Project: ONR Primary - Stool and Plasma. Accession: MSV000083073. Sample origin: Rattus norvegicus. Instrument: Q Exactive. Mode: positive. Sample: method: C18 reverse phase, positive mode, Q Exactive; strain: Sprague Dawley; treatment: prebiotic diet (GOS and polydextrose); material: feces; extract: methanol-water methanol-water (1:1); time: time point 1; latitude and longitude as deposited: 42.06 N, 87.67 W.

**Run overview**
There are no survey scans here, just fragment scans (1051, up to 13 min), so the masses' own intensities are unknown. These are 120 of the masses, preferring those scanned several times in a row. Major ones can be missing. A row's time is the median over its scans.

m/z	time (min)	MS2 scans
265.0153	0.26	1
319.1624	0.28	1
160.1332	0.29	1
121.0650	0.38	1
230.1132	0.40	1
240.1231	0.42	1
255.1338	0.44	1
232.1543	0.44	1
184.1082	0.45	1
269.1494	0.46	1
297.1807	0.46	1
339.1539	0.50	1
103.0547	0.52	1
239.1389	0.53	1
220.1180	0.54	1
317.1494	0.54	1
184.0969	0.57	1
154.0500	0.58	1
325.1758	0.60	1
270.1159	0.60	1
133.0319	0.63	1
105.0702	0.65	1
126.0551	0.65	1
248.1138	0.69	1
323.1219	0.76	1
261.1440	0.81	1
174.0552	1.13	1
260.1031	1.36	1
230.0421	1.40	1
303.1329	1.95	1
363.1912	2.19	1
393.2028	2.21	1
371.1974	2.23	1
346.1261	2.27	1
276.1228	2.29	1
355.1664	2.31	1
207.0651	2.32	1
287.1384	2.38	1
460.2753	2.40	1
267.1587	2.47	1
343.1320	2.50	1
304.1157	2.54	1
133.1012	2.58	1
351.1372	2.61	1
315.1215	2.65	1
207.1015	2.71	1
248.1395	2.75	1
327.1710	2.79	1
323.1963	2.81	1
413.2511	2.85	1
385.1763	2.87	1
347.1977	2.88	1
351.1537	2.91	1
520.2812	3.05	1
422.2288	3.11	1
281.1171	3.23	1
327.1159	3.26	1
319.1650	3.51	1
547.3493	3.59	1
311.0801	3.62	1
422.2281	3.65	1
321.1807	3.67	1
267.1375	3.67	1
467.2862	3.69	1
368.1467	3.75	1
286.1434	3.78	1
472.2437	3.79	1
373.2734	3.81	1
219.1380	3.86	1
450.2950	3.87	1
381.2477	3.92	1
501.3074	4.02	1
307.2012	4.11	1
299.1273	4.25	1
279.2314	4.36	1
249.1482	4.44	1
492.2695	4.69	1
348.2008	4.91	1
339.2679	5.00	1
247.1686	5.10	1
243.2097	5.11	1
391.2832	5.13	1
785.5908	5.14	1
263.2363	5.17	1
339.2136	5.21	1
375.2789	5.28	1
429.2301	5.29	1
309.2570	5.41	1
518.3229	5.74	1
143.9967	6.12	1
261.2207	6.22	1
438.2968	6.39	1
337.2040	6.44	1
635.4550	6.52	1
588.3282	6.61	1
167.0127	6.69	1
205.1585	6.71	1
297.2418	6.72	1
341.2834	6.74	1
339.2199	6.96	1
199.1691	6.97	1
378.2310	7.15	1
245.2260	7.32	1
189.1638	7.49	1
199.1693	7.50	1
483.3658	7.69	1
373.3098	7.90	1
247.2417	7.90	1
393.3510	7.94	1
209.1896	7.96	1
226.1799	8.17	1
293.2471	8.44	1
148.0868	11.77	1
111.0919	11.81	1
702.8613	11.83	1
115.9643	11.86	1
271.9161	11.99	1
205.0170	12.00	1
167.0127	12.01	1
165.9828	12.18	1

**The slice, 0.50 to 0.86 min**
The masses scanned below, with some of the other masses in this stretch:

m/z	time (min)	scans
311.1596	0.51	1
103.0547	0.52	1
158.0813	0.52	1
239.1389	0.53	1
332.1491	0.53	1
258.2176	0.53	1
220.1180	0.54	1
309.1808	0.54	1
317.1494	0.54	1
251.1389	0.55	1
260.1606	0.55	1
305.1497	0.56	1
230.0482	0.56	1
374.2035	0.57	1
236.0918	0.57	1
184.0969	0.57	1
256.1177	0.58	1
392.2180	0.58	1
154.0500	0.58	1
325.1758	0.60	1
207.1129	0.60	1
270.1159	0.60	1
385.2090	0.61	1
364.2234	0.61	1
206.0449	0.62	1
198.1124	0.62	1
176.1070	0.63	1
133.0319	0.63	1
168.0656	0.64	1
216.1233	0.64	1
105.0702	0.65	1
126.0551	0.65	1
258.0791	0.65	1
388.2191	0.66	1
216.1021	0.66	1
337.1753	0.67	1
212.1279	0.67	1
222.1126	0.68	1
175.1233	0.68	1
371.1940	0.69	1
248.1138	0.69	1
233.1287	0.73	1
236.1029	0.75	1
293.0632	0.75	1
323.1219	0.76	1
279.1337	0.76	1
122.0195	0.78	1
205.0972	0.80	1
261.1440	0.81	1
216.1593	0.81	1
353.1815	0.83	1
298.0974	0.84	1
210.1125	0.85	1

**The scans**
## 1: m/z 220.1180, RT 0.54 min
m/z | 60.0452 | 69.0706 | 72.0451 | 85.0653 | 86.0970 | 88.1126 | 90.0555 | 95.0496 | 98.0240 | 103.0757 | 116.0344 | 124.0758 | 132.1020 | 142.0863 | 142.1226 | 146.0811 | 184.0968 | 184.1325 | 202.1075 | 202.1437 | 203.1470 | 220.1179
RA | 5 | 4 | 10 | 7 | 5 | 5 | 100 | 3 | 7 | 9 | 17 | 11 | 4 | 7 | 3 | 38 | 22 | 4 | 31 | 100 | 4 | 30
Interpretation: Likely pantothenic acid, CC(C)(CO)C(O)C(=O)NCCC(=O)O (C9H17NO5, [M+H]+).
Assigned peaks: 60.0452 C2H6NO+ | 72.0451 C3H6NO+ | 85.0653 C5H9O+ | 86.0970 C5H12N+ | 88.1126 C5H14N+ | 90.0555 C3H8NO2+ | 98.0240 C4H4NO2+ | 103.0757 C5H11O2+ | 116.0344 C4H6NO3+ | 124.0758 C7H10NO+ | 142.0863 C7H12NO2+ loss of C2H6O3 | 146.0811 C6H12NO3+ loss of C3H6O2 | 184.0968 C9H14NO3+ loss of 2 H2O | 202.1075 C9H16NO4+ loss of H2O | 220.1179 C9H18NO5+ precursor
Possible structures for C9H17NO5 [M+H]+ (probability): pantothenic acid, CC(C)(CO)C(O)C(=O)NCCC(=O)O 85% | none of these 15%

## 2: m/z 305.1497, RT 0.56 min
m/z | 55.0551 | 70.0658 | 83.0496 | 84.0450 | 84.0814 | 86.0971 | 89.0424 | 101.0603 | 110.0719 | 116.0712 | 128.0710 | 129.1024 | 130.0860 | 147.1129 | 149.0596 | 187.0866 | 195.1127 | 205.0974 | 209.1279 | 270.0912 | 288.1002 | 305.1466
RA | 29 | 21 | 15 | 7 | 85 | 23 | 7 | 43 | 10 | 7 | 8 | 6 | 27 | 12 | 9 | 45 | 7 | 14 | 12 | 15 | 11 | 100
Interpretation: Ranked ion formulas (unconfirmed): C16H21N2O4+, score 0.28. Small ions: 147.1129 C6H15N2O2+, 129.1024 C6H13N2O+, 128.0710 C6H10NO2+, 116.0712 C5H10NO2+, 101.0603 C5H9O2+, 86.0971 C5H12N+, 84.0814 C5H10N+, 84.0450 C4H6NO+, 83.0496 C5H7O+, 70.0658 C4H8N+. Commonly read as 86.0971 (leucine or isoleucine immonium), 84.0814 (lysine or pipecolate immonium), 70.0658 (proline immonium), though other structures fit.

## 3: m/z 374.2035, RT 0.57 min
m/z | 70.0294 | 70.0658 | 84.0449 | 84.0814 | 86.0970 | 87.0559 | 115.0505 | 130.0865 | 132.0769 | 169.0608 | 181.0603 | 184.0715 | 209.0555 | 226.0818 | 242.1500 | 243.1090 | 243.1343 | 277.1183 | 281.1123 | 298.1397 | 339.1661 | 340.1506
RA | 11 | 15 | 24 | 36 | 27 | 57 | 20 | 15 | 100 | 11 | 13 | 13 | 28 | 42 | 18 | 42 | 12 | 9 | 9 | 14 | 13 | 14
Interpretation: Tentatively Asn-Gln-Ile, CCC(C)C(NC(=O)C(CCC(N)=O)NC(=O)C(N)CC(N)=O)C(=O)O or a related isomer (C15H27N5O6, [M+H]+). Class: Polypeptides.
Assigned peaks: 70.0294 C3H4NO+ | 70.0658 C4H8N+ | 84.0449 C4H6NO+ | 84.0814 C5H10N+ | 86.0970 C5H12N+ | 87.0559 C3H7N2O+ | 115.0505 C4H7N2O2+ | 130.0865 C6H12NO2+ | 132.0769 C4H10N3O2+ | 169.0608 C7H9N2O3+ | 181.0603 C8H9N2O3+ | 184.0715 C7H10N3O3+ | 226.0818 C9H12N3O4+ | 242.1500 C11H20N3O3+ | 243.1090 C9H15N4O4+ | 243.1343 C11H19N2O4+ | 277.1183 C14H17N2O4+ | 281.1123 C13H17N2O5+ | 298.1397 C13H20N3O5+ loss of C2H8N2O | 339.1661 C15H23N4O5+ loss of H2O + NH3
Possible structures for C15H27N5O6 [M+H]+ (probability): Asn-Gln-Ile, CCC(C)C(NC(=O)C(CCC(N)=O)NC(=O)C(N)CC(N)=O)C(=O)O 20% | Asn-Gln-Leu, CC(C)CC(NC(=O)C(CCC(N)=O)NC(=O)C(N)CC(N)=O)C(=O)O 11% | none of these 69%

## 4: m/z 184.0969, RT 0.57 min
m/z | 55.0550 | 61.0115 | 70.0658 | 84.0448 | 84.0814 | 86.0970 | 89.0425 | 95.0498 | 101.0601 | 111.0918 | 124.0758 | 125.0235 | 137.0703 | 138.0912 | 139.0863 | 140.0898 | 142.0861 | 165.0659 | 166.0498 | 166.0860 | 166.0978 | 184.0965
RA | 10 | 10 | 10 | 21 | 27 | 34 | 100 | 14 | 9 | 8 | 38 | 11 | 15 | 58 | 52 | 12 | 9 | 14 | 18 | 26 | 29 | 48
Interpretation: Elutes with scan 1, and together they fit one molecule, C9H17NO5, as [M+H]+ there and [M+H-2H2O]+ here. So this ion is probably C9H14NO3+.
Assigned peaks: 55.0550 C4H7+ | 70.0658 C4H8N+ | 84.0448 C4H6NO+ | 84.0814 C5H10N+ | 86.0970 C5H12N+ loss of C4H2O3 | 95.0498 C6H7O+ loss of C3H7NO2 | 101.0601 C5H9O2+ loss of C4H5NO | 124.0758 C7H10NO+ loss of C2H4O2 | 125.0235 C6H5O3+ loss of C3H9N | 138.0912 C8H12NO+ loss of CH2O2 | 142.0861 C7H12NO2+ loss of C2H2O | 166.0860 C9H12NO2+ loss of H2O | 184.0965 C9H14NO3+ precursor

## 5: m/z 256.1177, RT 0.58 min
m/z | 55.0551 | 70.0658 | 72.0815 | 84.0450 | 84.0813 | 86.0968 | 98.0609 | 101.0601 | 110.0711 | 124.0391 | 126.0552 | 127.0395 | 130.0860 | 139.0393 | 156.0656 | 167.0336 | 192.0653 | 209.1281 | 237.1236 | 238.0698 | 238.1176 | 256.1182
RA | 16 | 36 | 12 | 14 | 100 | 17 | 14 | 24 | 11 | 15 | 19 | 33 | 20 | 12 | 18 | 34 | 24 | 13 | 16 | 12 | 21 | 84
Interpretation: Ion formula probably C12H18NO5+. This scan alone may not settle the call.
Assigned peaks: 55.0551 C4H7+ | 70.0658 C4H8N+ | 72.0815 C4H10N+ | 84.0450 C4H6NO+ | 84.0813 C5H10N+ | 86.0968 C5H12N+ | 98.0609 C5H8NO+ | 101.0601 C5H9O2+ | 124.0391 C6H6NO2+ | 126.0552 C6H8NO2+ | 127.0395 C6H7O3+ | 130.0860 C6H12NO2+ | 139.0393 C7H7O3+ | 156.0656 C7H10NO3+ | 167.0336 C8H7O4+ loss of C4H11NO | 192.0653 C10H10NO3+ | 256.1182 C12H18NO5+ precursor

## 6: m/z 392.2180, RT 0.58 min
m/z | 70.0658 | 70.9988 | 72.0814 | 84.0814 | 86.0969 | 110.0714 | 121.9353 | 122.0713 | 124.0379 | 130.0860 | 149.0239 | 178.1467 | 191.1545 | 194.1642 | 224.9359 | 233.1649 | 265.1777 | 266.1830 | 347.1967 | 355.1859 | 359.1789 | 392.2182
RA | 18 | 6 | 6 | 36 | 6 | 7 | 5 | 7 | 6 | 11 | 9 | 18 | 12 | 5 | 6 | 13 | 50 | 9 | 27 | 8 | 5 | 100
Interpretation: Ranked ion formulas (unconfirmed): C20H30N3O5+, score 0.25. Losses from the precursor: CH3NO to 347.1967. Small ions: 122.0713 C6H8N3+, 110.0714 C5H8N3+, 86.0969 C5H12N+, 84.0814 C5H10N+, 72.0814 C4H10N+, 70.0658 C4H8N+. Commonly read as 84.0814 (lysine or pipecolate immonium), 70.0658 (proline immonium), though other structures fit.

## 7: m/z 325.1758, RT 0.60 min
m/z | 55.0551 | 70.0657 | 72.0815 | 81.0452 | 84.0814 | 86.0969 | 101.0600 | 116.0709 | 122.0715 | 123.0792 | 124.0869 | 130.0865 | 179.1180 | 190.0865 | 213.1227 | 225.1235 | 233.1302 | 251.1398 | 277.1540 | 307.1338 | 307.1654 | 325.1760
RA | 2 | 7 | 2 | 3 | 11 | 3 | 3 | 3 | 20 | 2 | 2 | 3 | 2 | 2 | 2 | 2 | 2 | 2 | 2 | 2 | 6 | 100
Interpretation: Ion formula probably C16H25N2O5+. This ion alone may not settle the call.
Assigned peaks: 55.0551 C4H7+ | 70.0657 C4H8N+ | 72.0815 C4H10N+ | 81.0452 C4H5N2+ | 84.0814 C5H10N+ | 86.0969 C5H12N+ | 101.0600 C5H9O2+ | 116.0709 C5H10NO2+ | 130.0865 C6H12NO2+ | 179.1180 C10H15N2O+ | 190.0865 C11H12NO2+ | 225.1235 C11H17N2O3+ | 251.1398 C13H19N2O3+ loss of C3H6O2 | 277.1540 C15H21N2O3+ loss of CH4O2 | 307.1654 C16H23N2O4+ loss of H2O | 325.1760 C16H25N2O5+ precursor

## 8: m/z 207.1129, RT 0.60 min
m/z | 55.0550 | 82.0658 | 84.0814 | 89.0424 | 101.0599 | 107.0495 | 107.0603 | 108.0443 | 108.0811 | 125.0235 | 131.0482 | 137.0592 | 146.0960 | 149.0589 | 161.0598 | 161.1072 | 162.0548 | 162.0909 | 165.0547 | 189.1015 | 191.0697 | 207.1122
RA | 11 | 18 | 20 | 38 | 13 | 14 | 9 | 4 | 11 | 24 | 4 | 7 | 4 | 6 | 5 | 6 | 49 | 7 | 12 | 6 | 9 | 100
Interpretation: Ion formula probably C11H15N2O2+. This scan alone may not settle the call.
Assigned peaks: 55.0550 C4H7+ | 82.0658 C5H8N+ | 84.0814 C5H10N+ | 101.0599 C5H9O2+ | 107.0495 C7H7O+ | 107.0603 C6H7N2+ | 108.0443 C6H6NO+ loss of C5H9NO | 108.0811 C7H10N+ loss of C4H5NO2 | 137.0592 C8H9O2+ loss of C3H6N2 | 146.0960 C10H12N+ loss of CH3NO2 | 161.0598 C10H9O2+ loss of CH6N2 | 161.1072 C10H13N2+ loss of CH2O2 | 162.0548 C9H8NO2+ loss of C2H7N | 162.0909 C10H12NO+ loss of CH3NO | 207.1122 C11H15N2O2+ precursor
Possible structures for C11H14N2O2 [M+H]+ (probability): NC(=O)C1COC(c2ccccc2)CN1 (in silico) 10% | none of these 90%

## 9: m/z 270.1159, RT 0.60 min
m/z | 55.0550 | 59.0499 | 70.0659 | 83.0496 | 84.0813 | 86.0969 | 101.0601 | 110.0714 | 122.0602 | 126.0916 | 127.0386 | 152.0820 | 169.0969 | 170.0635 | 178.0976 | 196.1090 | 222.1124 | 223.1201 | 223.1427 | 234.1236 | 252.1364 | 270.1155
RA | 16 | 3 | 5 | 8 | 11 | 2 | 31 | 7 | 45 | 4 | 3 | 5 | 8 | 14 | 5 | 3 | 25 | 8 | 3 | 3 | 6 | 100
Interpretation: Ranked ion formulas (unconfirmed): C13H20NO3S+, score 0.69. Top candidate: [M+H]+ of C13H19NO3S. Under C13H20NO3S+: assigned product ions: 222.1124 C12H16NO3+, 170.0635 C8H12NOS+, 127.0386 C6H7O3+, 126.0916 C7H12NO+, 122.0602 C7H8NO+, 101.0601 C5H9O2+, 86.0969 C5H12N+, 84.0813 C5H10N+, 83.0496 C5H7O+, 70.0659 C4H8N+, 59.0499 C3H7O+, 55.0550 C4H7+. Losses from the precursor: CH4S to 222.1124.

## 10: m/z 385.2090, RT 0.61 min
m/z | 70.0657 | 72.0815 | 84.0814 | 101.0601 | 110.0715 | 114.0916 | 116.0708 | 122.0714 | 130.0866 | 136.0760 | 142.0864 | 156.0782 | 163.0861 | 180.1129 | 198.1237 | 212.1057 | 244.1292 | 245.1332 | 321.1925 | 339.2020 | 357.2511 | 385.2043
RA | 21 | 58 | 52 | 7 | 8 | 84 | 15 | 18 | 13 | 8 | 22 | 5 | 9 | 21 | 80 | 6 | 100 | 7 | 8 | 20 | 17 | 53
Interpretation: Ranked ion formulas (unconfirmed): C17H29N4O6+, score 0.19. Small ions: 142.0864 C7H12NO2+, 136.0760 C8H10NO+, 130.0866 C6H12NO2+, 122.0714 C6H8N3+, 116.0708 C5H10NO2+, 114.0916 C6H12NO+, 110.0715 C5H8N3+, 101.0601 C5H9O2+, 84.0814 C5H10N+, 72.0815 C4H10N+, 70.0657 C4H8N+. Commonly read as 84.0814 (lysine or pipecolate immonium), 70.0657 (proline immonium), though other structures fit.

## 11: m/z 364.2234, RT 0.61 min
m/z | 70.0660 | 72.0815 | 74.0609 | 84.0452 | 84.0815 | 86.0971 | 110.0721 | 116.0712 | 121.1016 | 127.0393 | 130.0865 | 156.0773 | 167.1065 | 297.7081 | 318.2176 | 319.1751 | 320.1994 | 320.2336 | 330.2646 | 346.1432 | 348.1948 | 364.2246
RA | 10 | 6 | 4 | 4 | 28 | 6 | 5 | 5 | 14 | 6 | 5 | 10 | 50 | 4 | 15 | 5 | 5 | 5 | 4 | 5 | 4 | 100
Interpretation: Ion formula probably C19H30N3O4+.
Assigned peaks: 70.0660 C4H8N+ | 72.0815 C4H10N+ | 74.0609 C3H8NO+ | 84.0452 C4H6NO+ | 84.0815 C5H10N+ | 86.0971 C5H12N+ | 110.0721 C5H8N3+ | 116.0712 C5H10NO2+ | 121.1016 C9H13+ | 127.0393 C6H7O3+ | 130.0865 C6H12NO2+ | 156.0773 C6H10N3O2+ | 167.1065 C10H15O2+ | 318.2176 C18H28N3O2+ loss of CH2O2 | 320.2336 C18H30N3O2+ loss of CO2 | 364.2246 C19H30N3O4+ precursor

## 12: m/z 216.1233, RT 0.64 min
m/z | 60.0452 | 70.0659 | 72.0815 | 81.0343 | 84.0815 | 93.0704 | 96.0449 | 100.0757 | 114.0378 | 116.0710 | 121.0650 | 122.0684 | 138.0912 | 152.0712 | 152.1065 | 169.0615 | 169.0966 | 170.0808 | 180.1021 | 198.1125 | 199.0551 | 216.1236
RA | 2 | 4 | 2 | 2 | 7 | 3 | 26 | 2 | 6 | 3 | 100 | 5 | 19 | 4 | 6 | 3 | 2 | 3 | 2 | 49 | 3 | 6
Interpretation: Ion C10H18NO4+, likely [M+H]+ of C10H17NO4; structure open.
Assigned peaks: 84.0815 C5H10N+ | 96.0449 C5H6NO+ | 121.0650 C8H9O+ | 138.0912 C8H12NO+ loss of C2H6O3 | 152.1065 C9H14NO+ loss of CH2O2 + H2O | 198.1125 C10H16NO3+ loss of H2O | 216.1236 C10H18NO4+ precursor

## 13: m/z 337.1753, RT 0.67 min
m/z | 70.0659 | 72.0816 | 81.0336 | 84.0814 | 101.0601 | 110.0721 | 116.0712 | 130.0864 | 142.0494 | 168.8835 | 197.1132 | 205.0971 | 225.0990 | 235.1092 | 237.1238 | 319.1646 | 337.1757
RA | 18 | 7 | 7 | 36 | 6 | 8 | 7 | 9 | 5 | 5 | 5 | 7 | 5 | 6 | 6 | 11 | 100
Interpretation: Ion formula probably C17H25N2O5+. This ion alone may not settle the call.
Assigned peaks: 70.0659 C4H8N+ | 72.0816 C4H10N+ | 81.0336 C5H5O+ | 84.0814 C5H10N+ | 101.0601 C5H9O2+ | 116.0712 C5H10NO2+ | 130.0864 C6H12NO2+ | 142.0494 C6H8NO3+ | 197.1132 C6H17N2O5+ | 205.0971 C11H13N2O2+ | 225.0990 C11H15NO4+• | 237.1238 C12H17N2O3+ | 319.1646 C17H23N2O4+ loss of H2O | 337.1757 C17H25N2O5+ precursor

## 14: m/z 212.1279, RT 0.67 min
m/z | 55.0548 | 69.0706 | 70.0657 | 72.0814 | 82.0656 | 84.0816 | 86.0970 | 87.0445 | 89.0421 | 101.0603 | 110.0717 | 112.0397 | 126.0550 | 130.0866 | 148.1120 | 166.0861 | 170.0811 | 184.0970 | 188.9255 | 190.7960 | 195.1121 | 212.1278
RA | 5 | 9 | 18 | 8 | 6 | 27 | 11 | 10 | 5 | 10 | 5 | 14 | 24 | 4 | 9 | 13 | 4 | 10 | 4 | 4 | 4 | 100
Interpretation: Ion formula probably C11H18NO3+.
Assigned peaks: 55.0548 C4H7+ | 69.0706 C5H9+ | 70.0657 C4H8N+ | 72.0814 C4H10N+ | 82.0656 C5H8N+ | 84.0816 C5H10N+ | 86.0970 C5H12N+ | 87.0445 C4H7O2+ | 101.0603 C5H9O2+ | 112.0397 C5H6NO2+ | 126.0550 C6H8NO2+ loss of C5H10O | 130.0866 C6H12NO2+ loss of C5H6O | 148.1120 C10H14N+ loss of CH2O2 + H2O | 166.0861 C9H12NO2+ loss of C2H6O | 170.0811 C8H12NO3+ loss of C3H6 | 184.0970 C9H14NO3+ loss of C2H4 | 212.1278 C11H18NO3+ precursor

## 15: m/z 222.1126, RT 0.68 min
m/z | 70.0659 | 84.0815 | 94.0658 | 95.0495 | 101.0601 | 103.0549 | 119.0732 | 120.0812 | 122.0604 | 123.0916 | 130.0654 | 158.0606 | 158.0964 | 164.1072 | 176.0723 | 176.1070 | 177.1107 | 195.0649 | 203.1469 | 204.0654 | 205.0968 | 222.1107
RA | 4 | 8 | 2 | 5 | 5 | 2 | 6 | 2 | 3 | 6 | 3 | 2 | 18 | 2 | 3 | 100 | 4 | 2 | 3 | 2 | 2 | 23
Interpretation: Ion C12H16NO3+, likely [M+H]+ of C12H15NO3; structure open. Class: Carboxylic acids and derivatives.
Assigned peaks: 70.0659 C4H8N+ | 84.0815 C5H10N+ | 95.0495 C6H7O+ | 101.0601 C5H9O2+ | 158.0964 C11H12N+ loss of CH2O2 + H2O | 176.1070 C11H14NO+ loss of CH2O2 | 222.1107 C12H16NO3+ precursor

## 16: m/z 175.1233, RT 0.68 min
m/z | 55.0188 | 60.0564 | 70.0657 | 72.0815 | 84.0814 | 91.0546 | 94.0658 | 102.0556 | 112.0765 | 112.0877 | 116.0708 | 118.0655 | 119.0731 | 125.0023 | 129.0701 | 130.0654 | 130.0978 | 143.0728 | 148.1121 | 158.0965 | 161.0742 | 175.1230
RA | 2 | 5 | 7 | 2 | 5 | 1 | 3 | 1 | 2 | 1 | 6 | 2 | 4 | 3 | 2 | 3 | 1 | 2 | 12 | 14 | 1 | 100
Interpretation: Ion formula C11H15N2+; adduct and structure open.
Assigned peaks: 70.0657 C4H8N+ | 72.0815 C4H10N+ | 84.0814 C5H10N+ loss of C6H5N | 91.0546 C7H7+ loss of C4H8N2 | 94.0658 C6H8N+ loss of C5H7N | 118.0655 C8H8N+ loss of C3H7N | 119.0731 C8H9N+• | 129.0701 C10H9+ loss of CH6N2 | 130.0654 C9H8N+ loss of C2H7N | 143.0728 C10H9N+• | 148.1121 C10H14N+ loss of HCN | 158.0965 C11H12N+ loss of NH3 | 175.1230 C11H15N2+ precursor

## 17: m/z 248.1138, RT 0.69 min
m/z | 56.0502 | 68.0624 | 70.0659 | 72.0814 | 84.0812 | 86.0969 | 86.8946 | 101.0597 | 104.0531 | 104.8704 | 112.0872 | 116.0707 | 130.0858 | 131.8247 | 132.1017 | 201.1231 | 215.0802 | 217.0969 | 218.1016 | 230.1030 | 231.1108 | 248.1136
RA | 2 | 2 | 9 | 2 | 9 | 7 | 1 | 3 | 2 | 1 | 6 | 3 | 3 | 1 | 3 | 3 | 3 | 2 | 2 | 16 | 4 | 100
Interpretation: Ion C11H14N5O2+; neutral C11H13N5O2, RDBE 8; structure open.
Assigned peaks: 56.0502 C3H6N+ | 70.0659 C4H8N+ | 72.0814 C4H10N+ | 84.0812 C5H10N+ | 101.0597 C5H9O2+ | 112.0872 C5H10N3+ | 116.0707 C5H10NO2+ | 215.0802 C10H9N5O+• | 217.0969 C10H11N5O+• | 230.1030 C11H12N5O+ loss of H2O | 231.1108 C11H13N5O+• | 248.1136 C11H14N5O2+ precursor

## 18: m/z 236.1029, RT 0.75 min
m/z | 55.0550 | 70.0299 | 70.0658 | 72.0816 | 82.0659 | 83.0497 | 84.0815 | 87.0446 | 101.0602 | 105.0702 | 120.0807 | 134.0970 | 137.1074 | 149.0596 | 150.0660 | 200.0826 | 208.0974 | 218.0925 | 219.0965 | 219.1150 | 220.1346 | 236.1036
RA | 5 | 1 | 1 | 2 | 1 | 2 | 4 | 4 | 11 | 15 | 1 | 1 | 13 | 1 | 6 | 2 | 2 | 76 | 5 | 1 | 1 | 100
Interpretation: Ion C11H14N3O3+, likely [M+H]+ of C11H13N3O3; structure open.
Assigned peaks: 55.0550 C4H7+ | 84.0815 C5H10N+ | 87.0446 C4H7O2+ | 101.0602 C5H9O2+ | 105.0702 C8H9+ | 137.1074 C8H13N2+ loss of C3HNO3 | 150.0660 C7H8N3O+ loss of C4H6O2 | 218.0925 C11H12N3O2+ loss of H2O | 236.1036 C11H14N3O3+ precursor
Possible structures for C11H13N3O3 [M+H]+ (probability): 4-[(2-oxo-1,3-dihydrobenzimidazol-5-yl)amino]butanoic acid, O=C(O)CCCNc1ccc2[nH]c(=O)[nH]c2c1 37% | none of these 63%

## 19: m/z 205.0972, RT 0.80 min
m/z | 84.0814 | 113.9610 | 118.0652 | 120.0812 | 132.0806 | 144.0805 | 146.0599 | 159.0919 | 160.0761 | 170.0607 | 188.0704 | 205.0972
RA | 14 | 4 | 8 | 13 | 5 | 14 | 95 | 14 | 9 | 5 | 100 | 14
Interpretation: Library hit: Tryptophan; C11H12N2O2; [M+H]+; NC(Cc1c[nH]c2ccccc12)C(=O)O. Could also be O=C(O)CNCc1c[nH]c2ccccc12. (Indoles and derivatives).
Assigned peaks: 118.0652 C8H8N+ loss of C3H5NO2 | 132.0806 C9H10N+ loss of C2H3NO2 | 144.0805 C10H10N+ loss of CH3NO2 | 146.0599 C9H8NO+ loss of C2H5NO | 159.0919 C10H11N2+ loss of CH2O2 | 160.0761 C10H10NO+ loss of CH3NO | 170.0607 C11H8NO+ loss of H2O + NH3 | 188.0704 C11H10NO2+ loss of NH3 | 205.0972 C11H13N2O2+ precursor

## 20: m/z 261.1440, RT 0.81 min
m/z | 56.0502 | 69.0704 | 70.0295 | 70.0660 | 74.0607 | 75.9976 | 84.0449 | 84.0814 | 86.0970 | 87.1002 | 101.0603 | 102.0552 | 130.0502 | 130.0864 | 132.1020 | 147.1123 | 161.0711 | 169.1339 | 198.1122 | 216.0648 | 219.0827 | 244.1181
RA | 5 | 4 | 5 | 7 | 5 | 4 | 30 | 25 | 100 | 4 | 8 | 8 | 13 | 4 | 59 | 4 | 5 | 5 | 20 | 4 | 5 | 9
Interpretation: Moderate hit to gamma-Glutamylleucine, CC(C)CC(NC(=O)CCC(N)C(=O)O)C(=O)O; C11H20N2O5 as [M+H]+. The formula is firmer than the structure. Belongs to Organic acids and derivatives > Carboxylic acids and derivatives.
Assigned peaks: 56.0502 C3H6N+ | 84.0449 C4H6NO+ | 86.0970 C5H12N+ | 102.0552 C4H8NO2+ | 130.0502 C5H8NO3+ | 132.1020 C6H14NO2+ | 198.1122 C10H16NO3+ loss of CH5NO2 | 244.1181 C11H18NO5+ loss of NH3

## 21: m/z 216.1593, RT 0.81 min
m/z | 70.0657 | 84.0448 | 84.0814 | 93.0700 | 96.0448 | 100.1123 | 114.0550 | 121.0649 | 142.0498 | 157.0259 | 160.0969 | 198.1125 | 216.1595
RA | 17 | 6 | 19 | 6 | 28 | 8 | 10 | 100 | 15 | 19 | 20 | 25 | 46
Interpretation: Ion C11H22NO3+, likely [M+H]+ of C11H21NO3; structure open.
Assigned peaks: 70.0657 C4H8N+ | 84.0448 C4H6NO+ | 84.0814 C5H10N+ | 93.0700 C7H9+ | 96.0448 C5H6NO+ | 100.1123 C6H14N+ | 114.0550 C5H8NO2+ | 121.0649 C8H9O+ | 160.0969 C7H14NO3+ loss of C4H8 | 216.1595 C11H22NO3+ precursor
Possible structures for C11H21NO3 [M+H]+ (probability): CC(=O)CC(C)NC(CC(C)C)C(=O)O 8% | CCC=CCCCNC(C(=O)O)C(C)O 5% | CCC(C)C(NC(C)CC(C)=O)C(=O)O 3% | none of these 84%

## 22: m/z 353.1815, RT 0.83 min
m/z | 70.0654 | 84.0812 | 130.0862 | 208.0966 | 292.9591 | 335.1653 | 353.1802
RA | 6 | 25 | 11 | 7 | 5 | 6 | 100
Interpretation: Ranked ion formulas (unconfirmed): C16H25N4O5+, score 0.43. Small ions: 130.0862 C6H12NO2+, 84.0812 C5H10N+, 70.0654 C4H8N+. Commonly read as 84.0812 (lysine or pipecolate immonium), 70.0654 (proline immonium), though other structures fit.

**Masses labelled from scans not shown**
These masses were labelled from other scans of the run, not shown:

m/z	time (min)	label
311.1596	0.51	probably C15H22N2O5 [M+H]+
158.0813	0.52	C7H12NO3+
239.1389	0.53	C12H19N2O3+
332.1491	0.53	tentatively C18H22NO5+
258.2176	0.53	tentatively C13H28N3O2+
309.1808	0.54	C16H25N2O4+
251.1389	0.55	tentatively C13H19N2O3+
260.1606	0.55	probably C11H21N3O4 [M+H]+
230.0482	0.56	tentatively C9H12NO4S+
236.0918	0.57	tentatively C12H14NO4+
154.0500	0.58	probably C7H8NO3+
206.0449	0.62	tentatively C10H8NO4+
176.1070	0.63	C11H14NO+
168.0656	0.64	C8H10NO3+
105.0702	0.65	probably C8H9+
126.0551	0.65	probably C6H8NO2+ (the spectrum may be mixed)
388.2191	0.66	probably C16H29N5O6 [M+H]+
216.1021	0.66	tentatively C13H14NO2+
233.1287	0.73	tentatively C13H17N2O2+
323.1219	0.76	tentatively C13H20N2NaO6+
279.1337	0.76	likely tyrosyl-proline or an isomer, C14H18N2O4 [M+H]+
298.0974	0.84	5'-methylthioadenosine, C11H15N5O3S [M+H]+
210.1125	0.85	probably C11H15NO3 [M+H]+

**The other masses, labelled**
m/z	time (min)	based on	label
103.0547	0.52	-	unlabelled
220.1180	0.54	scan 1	likely pantothenic acid, C9H17NO5 [M+H]+
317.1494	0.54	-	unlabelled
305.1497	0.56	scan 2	unlabelled
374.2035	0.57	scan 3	tentatively Asn-Gln-Ile or an isomer, C15H27N5O6 [M+H]+
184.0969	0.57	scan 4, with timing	probably [M+H-2H2O]+ of the molecule that gives 220.1180 (likely pantothenic acid)
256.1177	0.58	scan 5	tentatively C12H18NO5+
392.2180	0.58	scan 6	unlabelled
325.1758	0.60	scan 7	tentatively C16H25N2O5+
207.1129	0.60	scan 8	tentatively C11H15N2O2+
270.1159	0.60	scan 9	unlabelled
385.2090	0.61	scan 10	unlabelled
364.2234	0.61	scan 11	tentatively C19H30N3O4+
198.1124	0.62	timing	probably [M+H-H2O]+ of the molecule that gives 216.1233 (C10H17NO4)
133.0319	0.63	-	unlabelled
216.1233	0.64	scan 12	probably C10H17NO4 [M+H]+
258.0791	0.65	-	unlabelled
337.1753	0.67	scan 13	tentatively C17H25N2O5+
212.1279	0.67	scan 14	tentatively C11H18NO3+
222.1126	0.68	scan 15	probably C12H15NO3 [M+H]+
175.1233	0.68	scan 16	C11H15N2+
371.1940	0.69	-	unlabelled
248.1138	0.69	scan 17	C11H14N5O2+
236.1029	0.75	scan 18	probably C11H13N3O3 [M+H]+
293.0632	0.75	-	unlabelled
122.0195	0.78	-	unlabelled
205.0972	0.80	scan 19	putatively Tryptophan or an isomer, C11H12N2O2 [M+H]+
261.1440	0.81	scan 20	tentatively gamma-Glutamylleucine or an isomer, C11H20N2O5 [M+H]+
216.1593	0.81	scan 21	probably C11H21NO3 [M+H]+
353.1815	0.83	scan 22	unlabelled

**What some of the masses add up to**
- At 0.54 min, 2 masses probably come from one molecule, likely pantothenic acid (C9H17NO5): 220.1180 [M+H]+ and 184.0969 [M+H-2H2O]+.
- At 0.64 min, 2 masses probably come from one molecule, C10H17NO4: 216.1233 [M+H]+ and 198.1124 [M+H-H2O]+.